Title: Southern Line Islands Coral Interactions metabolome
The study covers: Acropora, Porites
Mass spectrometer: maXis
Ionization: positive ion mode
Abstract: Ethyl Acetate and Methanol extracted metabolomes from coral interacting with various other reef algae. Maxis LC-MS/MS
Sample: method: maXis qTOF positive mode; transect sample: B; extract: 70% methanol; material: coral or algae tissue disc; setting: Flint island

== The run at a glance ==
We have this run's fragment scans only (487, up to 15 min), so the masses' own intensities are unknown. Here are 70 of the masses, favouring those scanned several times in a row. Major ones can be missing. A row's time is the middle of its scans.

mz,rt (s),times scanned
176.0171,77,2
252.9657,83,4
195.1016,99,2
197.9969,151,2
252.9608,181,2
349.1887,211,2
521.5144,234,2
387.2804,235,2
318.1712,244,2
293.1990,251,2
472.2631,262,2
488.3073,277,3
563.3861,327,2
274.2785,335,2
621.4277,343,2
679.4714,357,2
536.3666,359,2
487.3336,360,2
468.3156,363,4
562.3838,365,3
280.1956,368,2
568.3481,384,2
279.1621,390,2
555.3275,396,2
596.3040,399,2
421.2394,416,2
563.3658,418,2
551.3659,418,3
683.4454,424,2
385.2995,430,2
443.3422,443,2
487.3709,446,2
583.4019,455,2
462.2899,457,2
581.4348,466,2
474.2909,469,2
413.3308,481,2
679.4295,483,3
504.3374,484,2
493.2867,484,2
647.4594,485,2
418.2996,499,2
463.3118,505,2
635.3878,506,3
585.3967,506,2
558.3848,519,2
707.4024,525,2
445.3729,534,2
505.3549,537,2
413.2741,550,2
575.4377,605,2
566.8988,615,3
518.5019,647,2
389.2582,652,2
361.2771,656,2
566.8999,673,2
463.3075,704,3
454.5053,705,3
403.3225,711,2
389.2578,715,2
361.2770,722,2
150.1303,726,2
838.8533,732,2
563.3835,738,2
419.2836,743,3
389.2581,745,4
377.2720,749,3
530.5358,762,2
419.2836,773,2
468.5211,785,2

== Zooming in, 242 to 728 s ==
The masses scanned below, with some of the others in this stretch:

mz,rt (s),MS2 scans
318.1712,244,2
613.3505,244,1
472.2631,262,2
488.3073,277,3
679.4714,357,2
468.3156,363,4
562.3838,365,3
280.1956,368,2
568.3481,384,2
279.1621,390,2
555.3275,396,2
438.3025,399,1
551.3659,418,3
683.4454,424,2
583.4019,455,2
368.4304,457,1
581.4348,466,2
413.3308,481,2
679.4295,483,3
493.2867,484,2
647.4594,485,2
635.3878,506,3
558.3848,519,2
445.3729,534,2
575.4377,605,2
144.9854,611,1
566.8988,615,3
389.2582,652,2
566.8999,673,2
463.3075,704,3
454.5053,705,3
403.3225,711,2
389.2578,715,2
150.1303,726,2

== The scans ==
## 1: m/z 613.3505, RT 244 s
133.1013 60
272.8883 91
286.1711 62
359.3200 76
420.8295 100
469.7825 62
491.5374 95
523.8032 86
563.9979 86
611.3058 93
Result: Best ion formula, uncertain: C26H54NaO14+. Another ion of the same compound would help confirm this.

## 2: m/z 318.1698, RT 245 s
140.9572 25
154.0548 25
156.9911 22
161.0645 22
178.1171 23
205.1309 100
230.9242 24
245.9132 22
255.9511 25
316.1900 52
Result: Best ion formula, uncertain: C18H24NO4+. Some main peaks are unassigned, so the spectrum may be mixed.

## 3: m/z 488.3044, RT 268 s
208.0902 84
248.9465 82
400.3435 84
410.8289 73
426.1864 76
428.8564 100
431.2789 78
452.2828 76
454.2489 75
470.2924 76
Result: Best ion formula, uncertain: C26H43NNaO6+. Another ion of the same compound would help confirm this. Some main peaks are unassigned, so the spectrum may be mixed.

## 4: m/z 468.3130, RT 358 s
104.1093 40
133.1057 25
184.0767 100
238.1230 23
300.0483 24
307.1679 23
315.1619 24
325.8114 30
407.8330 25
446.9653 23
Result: Best ion formula, uncertain: C22H47NO7P+. This scan alone may not settle the call. Some main peaks are unassigned, so the spectrum may be mixed.

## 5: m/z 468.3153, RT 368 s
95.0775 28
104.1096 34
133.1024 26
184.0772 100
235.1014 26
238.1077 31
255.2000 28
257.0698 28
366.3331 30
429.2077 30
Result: Best ion formula, uncertain: C22H47NO7P+. This scan alone may not settle the call.

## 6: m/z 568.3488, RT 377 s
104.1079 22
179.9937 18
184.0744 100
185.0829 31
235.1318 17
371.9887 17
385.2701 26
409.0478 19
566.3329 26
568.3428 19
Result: Tentatively the lipid LPC 22:6 (C30H50NO7P, [M+H]+). This scan alone may not settle the call.
Peak assignments:
104.1079 C5H14NO+
235.1318 C14H19O3+
568.3428 C30H51NO7P+ precursor

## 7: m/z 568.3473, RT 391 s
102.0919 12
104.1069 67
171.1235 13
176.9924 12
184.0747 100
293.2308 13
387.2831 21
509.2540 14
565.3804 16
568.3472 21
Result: Best ion formula, uncertain: C30H51NO7P+. This scan alone may not settle the call.
Peak assignments:
102.0919 C5H12NO+
104.1069 C5H14NO+

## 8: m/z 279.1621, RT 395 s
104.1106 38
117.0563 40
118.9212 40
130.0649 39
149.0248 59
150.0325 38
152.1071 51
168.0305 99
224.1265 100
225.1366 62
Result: Best ion formula, uncertain: C16H23O4+. This scan alone may not settle the call. Some main peaks are unassigned, so the spectrum may be mixed.

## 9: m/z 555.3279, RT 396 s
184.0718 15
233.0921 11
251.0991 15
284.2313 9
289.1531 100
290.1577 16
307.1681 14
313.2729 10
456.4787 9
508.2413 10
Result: Ion formula C24H54NaO8P2+; adduct and structure open. This scan alone may not settle the call.
Peak assignments:
313.2729 C19H37O3+

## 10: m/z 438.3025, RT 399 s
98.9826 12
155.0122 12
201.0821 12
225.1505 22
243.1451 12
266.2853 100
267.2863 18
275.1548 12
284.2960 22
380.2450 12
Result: Best ion formula, uncertain: C21H45NO6P+. This scan alone may not settle the call.
Peak assignments:
98.9826 H4O4P+
225.1505 C13H21O3+
266.2853 C18H36N+ (C3H9O6P lost)
284.2960 C18H38NO+ (C3H7O5P lost)

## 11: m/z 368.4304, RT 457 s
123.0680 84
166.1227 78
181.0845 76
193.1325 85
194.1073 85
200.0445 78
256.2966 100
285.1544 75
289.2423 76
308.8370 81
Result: Best ion formula, uncertain: C25H54N+. This scan alone may not settle the call. Some main peaks are unassigned, so the spectrum may be mixed.

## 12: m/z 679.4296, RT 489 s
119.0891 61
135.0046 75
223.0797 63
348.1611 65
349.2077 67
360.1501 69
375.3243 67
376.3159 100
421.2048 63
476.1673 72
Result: Best ion formula, uncertain: C39H60NaO8+. Another ion of the same compound would help confirm this.

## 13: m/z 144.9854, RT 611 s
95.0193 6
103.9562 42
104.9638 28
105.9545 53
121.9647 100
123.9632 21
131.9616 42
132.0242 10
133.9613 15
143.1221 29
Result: Likely inorganic or metal-containing ion.

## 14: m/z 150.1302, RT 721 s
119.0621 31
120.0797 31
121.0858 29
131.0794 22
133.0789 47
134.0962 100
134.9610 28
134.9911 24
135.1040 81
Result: Best ion formula, uncertain: C10H16N+. This scan alone may not settle the call.
Peak assignments:
120.0797 C8H10N+ (C2H6 lost)
134.0962 C9H12N+ (CH4 lost)

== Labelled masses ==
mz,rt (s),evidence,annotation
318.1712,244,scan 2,tentatively C18H24NO4+ (the spectrum may be mixed)
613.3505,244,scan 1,tentatively C26H54NaO14+
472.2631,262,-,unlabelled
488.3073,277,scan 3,tentatively C26H43NNaO6+ (the spectrum may be mixed)
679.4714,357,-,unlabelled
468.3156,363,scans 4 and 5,tentatively C22H47NO7P+ (the spectrum may be mixed)
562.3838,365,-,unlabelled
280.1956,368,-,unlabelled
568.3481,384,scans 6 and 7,"tentatively LPC 22:6, C30H50NO7P [M+H]+"
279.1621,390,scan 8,tentatively C16H23O4+ (the spectrum may be mixed)
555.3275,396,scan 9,probably C24H54NaO8P2+
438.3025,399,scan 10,tentatively C21H45NO6P+
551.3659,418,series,"probably an ethoxylated polymer, in a series with steps of C2H4O"
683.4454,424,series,"probably an ethoxylated polymer, in a series with steps of C2H4O"
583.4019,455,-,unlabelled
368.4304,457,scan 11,tentatively C25H54N+ (the spectrum may be mixed)
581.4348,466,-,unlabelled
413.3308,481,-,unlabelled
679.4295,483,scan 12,tentatively C39H60NaO8+
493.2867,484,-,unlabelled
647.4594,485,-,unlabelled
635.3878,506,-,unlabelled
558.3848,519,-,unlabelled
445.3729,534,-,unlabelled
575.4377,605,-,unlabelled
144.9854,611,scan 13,probably an inorganic or metal-containing ion
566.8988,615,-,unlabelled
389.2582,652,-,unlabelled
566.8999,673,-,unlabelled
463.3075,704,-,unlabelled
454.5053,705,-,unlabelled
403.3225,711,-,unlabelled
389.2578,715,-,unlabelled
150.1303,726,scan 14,tentatively C10H16N+